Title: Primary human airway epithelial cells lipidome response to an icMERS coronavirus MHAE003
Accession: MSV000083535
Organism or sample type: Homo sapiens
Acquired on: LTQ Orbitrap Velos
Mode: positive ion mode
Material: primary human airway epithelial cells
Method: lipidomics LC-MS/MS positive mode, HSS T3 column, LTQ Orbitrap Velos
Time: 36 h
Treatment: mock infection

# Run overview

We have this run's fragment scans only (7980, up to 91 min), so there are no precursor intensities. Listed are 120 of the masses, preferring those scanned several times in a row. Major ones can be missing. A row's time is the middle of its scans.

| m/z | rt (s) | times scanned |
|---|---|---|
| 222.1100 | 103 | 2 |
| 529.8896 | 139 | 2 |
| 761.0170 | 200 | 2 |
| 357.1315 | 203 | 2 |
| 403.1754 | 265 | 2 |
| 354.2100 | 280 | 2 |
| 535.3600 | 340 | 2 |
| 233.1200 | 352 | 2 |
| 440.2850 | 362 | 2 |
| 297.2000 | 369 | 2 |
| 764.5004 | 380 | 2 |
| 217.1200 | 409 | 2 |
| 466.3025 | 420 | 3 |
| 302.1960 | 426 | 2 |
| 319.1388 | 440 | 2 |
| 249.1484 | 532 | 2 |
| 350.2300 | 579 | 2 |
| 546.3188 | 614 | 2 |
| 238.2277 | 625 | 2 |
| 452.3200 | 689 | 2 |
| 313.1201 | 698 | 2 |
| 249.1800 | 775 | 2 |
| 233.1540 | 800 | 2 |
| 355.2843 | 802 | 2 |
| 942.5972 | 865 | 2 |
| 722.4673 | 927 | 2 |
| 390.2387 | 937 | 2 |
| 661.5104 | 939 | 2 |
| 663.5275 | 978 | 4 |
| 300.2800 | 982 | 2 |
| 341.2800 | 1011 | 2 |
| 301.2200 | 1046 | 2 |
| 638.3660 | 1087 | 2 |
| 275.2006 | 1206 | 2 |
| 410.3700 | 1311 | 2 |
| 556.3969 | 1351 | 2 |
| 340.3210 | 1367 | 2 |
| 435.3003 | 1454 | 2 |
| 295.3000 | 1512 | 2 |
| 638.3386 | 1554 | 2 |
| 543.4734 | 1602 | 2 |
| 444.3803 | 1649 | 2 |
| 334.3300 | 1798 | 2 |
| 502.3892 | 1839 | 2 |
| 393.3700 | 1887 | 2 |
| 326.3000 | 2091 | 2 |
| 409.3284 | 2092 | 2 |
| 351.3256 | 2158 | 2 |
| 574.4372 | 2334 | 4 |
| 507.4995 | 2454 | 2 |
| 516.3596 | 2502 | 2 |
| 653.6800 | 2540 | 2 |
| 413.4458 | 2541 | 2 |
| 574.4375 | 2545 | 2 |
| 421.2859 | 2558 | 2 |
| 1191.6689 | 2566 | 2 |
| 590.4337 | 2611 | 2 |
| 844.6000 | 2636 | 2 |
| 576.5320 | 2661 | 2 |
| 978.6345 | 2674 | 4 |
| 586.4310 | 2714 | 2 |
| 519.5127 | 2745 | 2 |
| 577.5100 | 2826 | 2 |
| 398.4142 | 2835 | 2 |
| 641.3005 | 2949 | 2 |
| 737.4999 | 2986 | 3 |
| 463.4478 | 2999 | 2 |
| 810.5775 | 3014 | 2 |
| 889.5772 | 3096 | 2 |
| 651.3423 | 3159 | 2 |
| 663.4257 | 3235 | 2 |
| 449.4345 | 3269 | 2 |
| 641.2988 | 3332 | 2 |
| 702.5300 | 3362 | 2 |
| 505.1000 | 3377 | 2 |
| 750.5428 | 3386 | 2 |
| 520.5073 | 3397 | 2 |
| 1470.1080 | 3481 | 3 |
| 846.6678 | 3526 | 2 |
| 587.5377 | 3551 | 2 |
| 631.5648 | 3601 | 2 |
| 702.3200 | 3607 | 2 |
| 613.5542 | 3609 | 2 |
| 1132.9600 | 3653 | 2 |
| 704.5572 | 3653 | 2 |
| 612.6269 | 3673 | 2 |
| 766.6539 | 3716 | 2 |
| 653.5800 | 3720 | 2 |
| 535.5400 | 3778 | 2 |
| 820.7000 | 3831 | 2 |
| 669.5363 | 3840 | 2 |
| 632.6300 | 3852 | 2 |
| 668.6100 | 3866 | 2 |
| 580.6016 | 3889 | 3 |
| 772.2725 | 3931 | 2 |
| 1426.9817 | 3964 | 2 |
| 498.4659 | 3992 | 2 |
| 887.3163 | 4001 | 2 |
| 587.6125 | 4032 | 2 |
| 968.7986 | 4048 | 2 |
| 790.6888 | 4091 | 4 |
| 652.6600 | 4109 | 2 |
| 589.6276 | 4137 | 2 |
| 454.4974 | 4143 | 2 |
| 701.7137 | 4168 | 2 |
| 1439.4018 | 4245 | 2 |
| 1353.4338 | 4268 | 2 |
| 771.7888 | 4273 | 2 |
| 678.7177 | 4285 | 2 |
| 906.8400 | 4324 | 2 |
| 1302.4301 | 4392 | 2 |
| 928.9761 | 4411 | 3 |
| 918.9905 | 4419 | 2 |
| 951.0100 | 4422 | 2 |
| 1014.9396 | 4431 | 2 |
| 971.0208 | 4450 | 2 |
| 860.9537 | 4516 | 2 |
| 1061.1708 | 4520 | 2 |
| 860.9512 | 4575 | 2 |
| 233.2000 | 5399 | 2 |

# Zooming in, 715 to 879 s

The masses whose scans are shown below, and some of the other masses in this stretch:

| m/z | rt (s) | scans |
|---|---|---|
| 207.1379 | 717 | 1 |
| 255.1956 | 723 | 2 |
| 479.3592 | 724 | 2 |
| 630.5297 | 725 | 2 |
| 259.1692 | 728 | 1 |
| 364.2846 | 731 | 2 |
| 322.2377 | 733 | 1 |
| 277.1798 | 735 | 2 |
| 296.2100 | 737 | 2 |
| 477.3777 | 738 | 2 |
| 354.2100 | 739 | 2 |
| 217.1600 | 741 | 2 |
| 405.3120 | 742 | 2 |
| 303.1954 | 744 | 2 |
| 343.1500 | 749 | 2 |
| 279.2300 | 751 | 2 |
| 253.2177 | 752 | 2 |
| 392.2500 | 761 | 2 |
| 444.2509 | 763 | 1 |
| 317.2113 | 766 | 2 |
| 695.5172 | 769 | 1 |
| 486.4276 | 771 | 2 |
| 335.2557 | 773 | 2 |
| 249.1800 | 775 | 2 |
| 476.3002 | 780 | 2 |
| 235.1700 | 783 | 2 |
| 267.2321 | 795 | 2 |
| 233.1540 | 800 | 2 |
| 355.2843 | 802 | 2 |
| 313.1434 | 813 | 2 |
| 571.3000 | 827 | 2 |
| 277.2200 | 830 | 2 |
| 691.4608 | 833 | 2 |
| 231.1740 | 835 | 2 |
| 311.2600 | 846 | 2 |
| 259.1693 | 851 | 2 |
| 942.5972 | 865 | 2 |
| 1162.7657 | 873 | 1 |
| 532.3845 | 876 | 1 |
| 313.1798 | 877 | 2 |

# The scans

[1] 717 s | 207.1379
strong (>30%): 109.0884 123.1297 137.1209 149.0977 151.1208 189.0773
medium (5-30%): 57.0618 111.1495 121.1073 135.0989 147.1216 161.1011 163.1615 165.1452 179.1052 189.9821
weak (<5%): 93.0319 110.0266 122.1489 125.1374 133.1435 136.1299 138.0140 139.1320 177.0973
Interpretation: Ion formula probably C13H19O2+. A better scan would help confirm this. Some main peaks are unassigned, so the spectrum may be mixed.

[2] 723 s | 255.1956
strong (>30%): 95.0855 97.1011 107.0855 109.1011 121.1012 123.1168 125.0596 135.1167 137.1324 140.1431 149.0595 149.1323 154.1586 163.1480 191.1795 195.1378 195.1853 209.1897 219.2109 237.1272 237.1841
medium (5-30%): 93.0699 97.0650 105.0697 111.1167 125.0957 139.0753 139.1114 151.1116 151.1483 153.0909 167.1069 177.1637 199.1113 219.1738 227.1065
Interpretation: C15H27O3+; most likely C15H26O3 as [M+H]+. No structure assigned. Estimated probability 0.89.
Peaks:
93.0699 = C7H9+
95.0855 = C7H11+
97.0650 = C6H9O+
97.1011 = C7H13+
105.0697 = C8H9+
107.0855 = C8H11+
109.1011 = C8H13+
111.1167 = C8H15+
121.1012 = C9H13+
123.1168 = C9H15+
125.0596 = C7H9O2+
125.0957 = C8H13O+
135.1167 = C10H15+
137.1324 = C10H17+
139.0753 = C8H11O2+
139.1114 = C9H15O+
149.1323 = C11H17+
151.1116 = C10H15O+
151.1483 = C11H19+
153.0909 = C9H13O2+
163.1480 = C12H19+
167.1069 = C10H15O2+
177.1637 = C13H21+
191.1795 = C14H23+
195.1378 = C12H19O2+
209.1897 = C14H25O+
219.1738 = C15H23O+
237.1841 = C15H25O2+

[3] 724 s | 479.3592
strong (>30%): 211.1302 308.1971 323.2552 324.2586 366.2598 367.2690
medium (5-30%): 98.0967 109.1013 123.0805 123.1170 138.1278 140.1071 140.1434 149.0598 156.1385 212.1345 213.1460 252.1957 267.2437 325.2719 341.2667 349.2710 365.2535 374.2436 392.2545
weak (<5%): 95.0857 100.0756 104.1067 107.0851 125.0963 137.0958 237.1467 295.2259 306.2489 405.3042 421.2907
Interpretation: By mass alone: 156.1385 C9H18NO+, 140.1434 C9H18N+, 140.1071 C8H14NO+, 138.1278 C9H16N+, 123.1170 C9H15+, 109.1013 C8H13+, 98.0967 C6H12N+.

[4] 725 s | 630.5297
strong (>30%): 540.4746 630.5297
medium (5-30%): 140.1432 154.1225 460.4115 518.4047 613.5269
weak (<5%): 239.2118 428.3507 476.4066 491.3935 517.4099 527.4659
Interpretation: Likely inorganic or metal-containing ion. A better scan would help confirm this. Estimated probability 0.78.

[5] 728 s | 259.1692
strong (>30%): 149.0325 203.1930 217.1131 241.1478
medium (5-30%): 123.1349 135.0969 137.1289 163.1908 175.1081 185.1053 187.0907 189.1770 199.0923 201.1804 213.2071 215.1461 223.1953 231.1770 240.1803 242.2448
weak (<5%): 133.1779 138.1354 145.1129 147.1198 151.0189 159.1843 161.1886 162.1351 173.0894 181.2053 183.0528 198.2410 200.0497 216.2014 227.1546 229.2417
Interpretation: Ion formula probably C17H23O2+. Another ion of the same compound would help confirm this. Some main peaks are unassigned, so the spectrum may be mixed.

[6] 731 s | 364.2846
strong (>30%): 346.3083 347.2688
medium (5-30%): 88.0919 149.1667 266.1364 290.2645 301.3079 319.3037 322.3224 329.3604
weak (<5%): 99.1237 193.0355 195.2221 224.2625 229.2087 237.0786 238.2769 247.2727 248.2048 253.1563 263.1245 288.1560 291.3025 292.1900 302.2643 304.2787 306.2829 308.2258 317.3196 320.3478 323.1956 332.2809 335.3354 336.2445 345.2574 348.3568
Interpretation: Ion formula probably C22H38NO3+. A better scan would help confirm this. Some main peaks are unassigned, so the spectrum may be mixed.

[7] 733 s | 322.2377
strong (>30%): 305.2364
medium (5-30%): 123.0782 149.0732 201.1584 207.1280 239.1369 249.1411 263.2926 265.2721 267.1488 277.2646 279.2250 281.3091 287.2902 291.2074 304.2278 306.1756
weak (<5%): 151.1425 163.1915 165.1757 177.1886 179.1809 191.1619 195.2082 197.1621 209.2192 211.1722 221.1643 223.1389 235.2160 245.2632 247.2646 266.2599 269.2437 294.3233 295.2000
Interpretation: Ion formula probably C19H32NO3+. Estimated probability 0.86.
Peaks:
304.2278 = C19H30NO2+
305.2364 = C19H31NO2+•

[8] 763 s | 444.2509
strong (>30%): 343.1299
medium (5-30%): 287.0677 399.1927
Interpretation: Mass differences fit C2H7N to 399.1927. Candidate ion formulas, none certain: C22H39NO6P+ 0.62. If right, neutral C22H38NO6P, [M+H]+. Assuming C22H39NO6P+: fragment formulas: 399.1927 C20H32O6P+, 343.1299 C16H24O6P+, 287.0677 C12H16O6P+.

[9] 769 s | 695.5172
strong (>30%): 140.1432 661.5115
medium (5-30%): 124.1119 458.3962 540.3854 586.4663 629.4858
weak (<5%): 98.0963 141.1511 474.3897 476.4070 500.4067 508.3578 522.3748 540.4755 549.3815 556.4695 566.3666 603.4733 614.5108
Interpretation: By mass alone: 140.1432 C9H18N+, 124.1119 C8H14N+.

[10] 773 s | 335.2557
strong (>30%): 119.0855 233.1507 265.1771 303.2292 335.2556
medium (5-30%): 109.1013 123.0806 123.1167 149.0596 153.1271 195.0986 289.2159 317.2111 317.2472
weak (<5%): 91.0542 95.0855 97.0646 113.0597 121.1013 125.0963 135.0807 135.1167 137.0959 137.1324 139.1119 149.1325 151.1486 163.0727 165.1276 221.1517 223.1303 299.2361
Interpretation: Mass differences fit CH4O to 303.2292. By mass alone: 123.1167 C9H15+, 123.0806 C8H11O+, 119.0855 C9H11+, 109.1013 C8H13+.

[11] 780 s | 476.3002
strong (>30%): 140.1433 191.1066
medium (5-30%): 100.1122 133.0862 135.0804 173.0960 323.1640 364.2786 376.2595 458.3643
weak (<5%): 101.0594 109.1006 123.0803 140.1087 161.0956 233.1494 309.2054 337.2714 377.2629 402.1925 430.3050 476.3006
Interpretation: Ion formula probably C27H42NO6+. Estimated probability 0.58.
Peaks:
135.0804 = C9H11O+
173.0960 = C12H13O+
191.1066 = C12H15O2+
476.3006 = C27H42NO6+ precursor

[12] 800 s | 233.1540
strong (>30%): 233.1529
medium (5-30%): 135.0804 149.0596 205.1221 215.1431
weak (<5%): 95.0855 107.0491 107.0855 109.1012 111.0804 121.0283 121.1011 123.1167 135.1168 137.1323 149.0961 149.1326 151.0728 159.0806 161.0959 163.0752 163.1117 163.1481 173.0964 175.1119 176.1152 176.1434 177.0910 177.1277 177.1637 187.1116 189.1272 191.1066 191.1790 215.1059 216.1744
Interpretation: Ion formula C15H21O2+; adduct and structure open. Estimated probability 1.00.
Peaks:
95.0855 = C7H11+
107.0491 = C7H7O+
109.1012 = C8H13+
111.0804 = C7H11O+
121.0283 = C7H5O2+
121.1011 = C9H13+
123.1167 = C9H15+
135.0804 = C9H11O+
135.1168 = C10H15+
137.1323 = C10H17+
149.0596 = C9H9O2+
149.0961 = C10H13O+
149.1326 = C11H17+
159.0806 = C11H11O+
163.1117 = C11H15O+
163.1481 = C12H19+
175.1119 = C12H15O+
177.0910 = C11H13O2+
177.1277 = C12H17O+
177.1637 = C13H21+
187.1116 = C13H15O+
189.1272 = C13H17O+
191.1066 = C12H15O2+
205.1221 = C13H17O2+
215.1431 = C15H19O+
233.1529 = C15H21O2+ precursor

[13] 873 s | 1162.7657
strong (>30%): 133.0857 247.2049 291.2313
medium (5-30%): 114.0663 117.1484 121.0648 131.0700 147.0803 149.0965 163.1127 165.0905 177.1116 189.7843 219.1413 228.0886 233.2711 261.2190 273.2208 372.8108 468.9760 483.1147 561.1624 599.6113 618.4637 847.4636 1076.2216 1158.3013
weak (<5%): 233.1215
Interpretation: [M+NH4]+ of C57H108O22, probably CCCCCCCCCc1ccc(OCCOCCOCCOCCOCCOCCOCCOCCOCCOCCOCCOCCOCCOCCOCCOCCOCCOCCOCCOCCOCCO)cc1. Estimated probability 0.72.
Peaks:
121.0648 = C8H9O+
131.0700 = C6H11O3+
133.0857 = C6H13O3+ (piece *CCOCCOCCO)
147.0803 = C10H11O+
149.0965 = C10H13O+
165.0905 = C10H13O2+
177.1116 = C8H17O4+ (piece *CCOCCOCCOCCO)
247.2049 = C17H27O+ (piece *CCOc1ccc(CCCCCCCCC)cc1)
273.2208 = C19H29O+
291.2313 = C19H31O2+ (piece *CCOCCOc1ccc(CCCCCCCCC)cc1)
Chance of each structure for C57H108O22 [M+NH4]+:
CCCCCCCCCc1ccc(OCCOCCOCCOCCOCCOCCOCCOCCOCCOCCOCCOCCOCCOCCOCCOCCOCCOCCOCCOCCOCCO)cc1 (72%)
none of these (28%)

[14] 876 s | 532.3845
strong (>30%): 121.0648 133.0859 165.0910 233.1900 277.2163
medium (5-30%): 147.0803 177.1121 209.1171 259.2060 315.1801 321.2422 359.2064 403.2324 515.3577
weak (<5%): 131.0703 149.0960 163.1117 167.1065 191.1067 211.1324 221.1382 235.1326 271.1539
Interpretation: [M+NH4]+ of C28H50O8, probably CC(C)(C)CC(C)(C)c1ccc(OCCOCCOCCOCCOCCOCCOCCO)cc1. Estimated probability 0.74.
Peaks:
121.0648 = C8H9O+
131.0703 = C6H11O3+
147.0803 = C10H11O+
165.0910 = C10H13O2+
191.1067 = C12H15O2+
209.1171 = C12H17O3+
233.1900 = C16H25O+ (piece *CCOc1ccc(C(C)(C)CC(C)(C)C)cc1)
259.2060 = C18H27O+
277.2163 = C18H29O2+ (piece *CCOCCOc1ccc(C(C)(C)CC(C)(C)C)cc1)
315.1801 = C16H27O6+
359.2064 = C18H31O7+
403.2324 = C20H35O8+ (piece *c1ccc(OCCOCCOCCOCCOCCOCCOCCO)cc1)
515.3577 = C28H51O8+
Chance of each structure for C28H50O8 [M+NH4]+:
CC(C)(C)CC(C)(C)c1ccc(OCCOCCOCCOCCOCCOCCOCCO)cc1 (74%)
none of these (26%)

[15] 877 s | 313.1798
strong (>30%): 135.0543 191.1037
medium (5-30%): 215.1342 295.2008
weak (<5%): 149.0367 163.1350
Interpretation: Ion formula C20H25O3+; adduct and structure open. A better scan would help confirm this. Some main peaks are unassigned, so the spectrum may be mixed.

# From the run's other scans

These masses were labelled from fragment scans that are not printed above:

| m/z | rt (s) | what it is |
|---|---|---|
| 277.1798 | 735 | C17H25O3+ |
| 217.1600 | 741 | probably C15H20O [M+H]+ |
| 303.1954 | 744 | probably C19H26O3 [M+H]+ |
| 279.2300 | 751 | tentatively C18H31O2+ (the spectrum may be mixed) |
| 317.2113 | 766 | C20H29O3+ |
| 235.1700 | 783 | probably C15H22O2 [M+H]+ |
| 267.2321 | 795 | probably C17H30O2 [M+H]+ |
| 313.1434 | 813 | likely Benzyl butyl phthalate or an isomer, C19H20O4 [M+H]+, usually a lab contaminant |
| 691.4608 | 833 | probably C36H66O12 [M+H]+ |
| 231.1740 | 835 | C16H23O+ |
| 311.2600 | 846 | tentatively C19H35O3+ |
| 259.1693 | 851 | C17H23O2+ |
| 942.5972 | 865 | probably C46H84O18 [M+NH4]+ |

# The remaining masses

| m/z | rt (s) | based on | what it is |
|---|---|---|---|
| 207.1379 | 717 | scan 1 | tentatively C13H19O2+ (the spectrum may be mixed) |
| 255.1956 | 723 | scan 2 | probably C15H26O3 [M+H]+ |
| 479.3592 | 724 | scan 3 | unknown |
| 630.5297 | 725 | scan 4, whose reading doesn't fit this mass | unknown |
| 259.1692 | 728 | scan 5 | tentatively C17H23O2+ (the spectrum may be mixed) |
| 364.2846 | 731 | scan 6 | tentatively C22H38NO3+ (the spectrum may be mixed) |
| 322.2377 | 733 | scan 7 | tentatively C19H32NO3+ |
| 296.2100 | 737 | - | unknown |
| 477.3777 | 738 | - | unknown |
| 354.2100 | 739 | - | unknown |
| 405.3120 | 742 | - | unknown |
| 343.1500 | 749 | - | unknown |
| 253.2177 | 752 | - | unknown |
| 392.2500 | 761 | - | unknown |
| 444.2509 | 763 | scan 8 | unknown |
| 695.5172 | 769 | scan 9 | unknown |
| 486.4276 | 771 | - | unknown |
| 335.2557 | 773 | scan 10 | unknown |
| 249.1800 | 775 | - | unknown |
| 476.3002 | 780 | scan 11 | tentatively C27H42NO6+ |
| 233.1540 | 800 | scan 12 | C15H21O2+ |
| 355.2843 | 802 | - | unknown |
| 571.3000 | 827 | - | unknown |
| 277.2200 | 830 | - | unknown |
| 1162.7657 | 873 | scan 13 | likely CCCCCCCCCc1ccc(OCCOCCOCCOCCOCCOCCOCCOCCOCCOCCOCCOCCOCCOCCOCCOCCOCCOCCOCCOCCOCCO)cc1, C57H108O22 [M+NH4]+, usually a lab contaminant |
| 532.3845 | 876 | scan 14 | likely CC(C)(C)CC(C)(C)c1ccc(OCCOCCOCCOCCOCCOCCOCCO)cc1, C28H50O8 [M+NH4]+, usually a lab contaminant |
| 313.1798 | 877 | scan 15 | probably C20H25O3+ (the spectrum may be mixed) |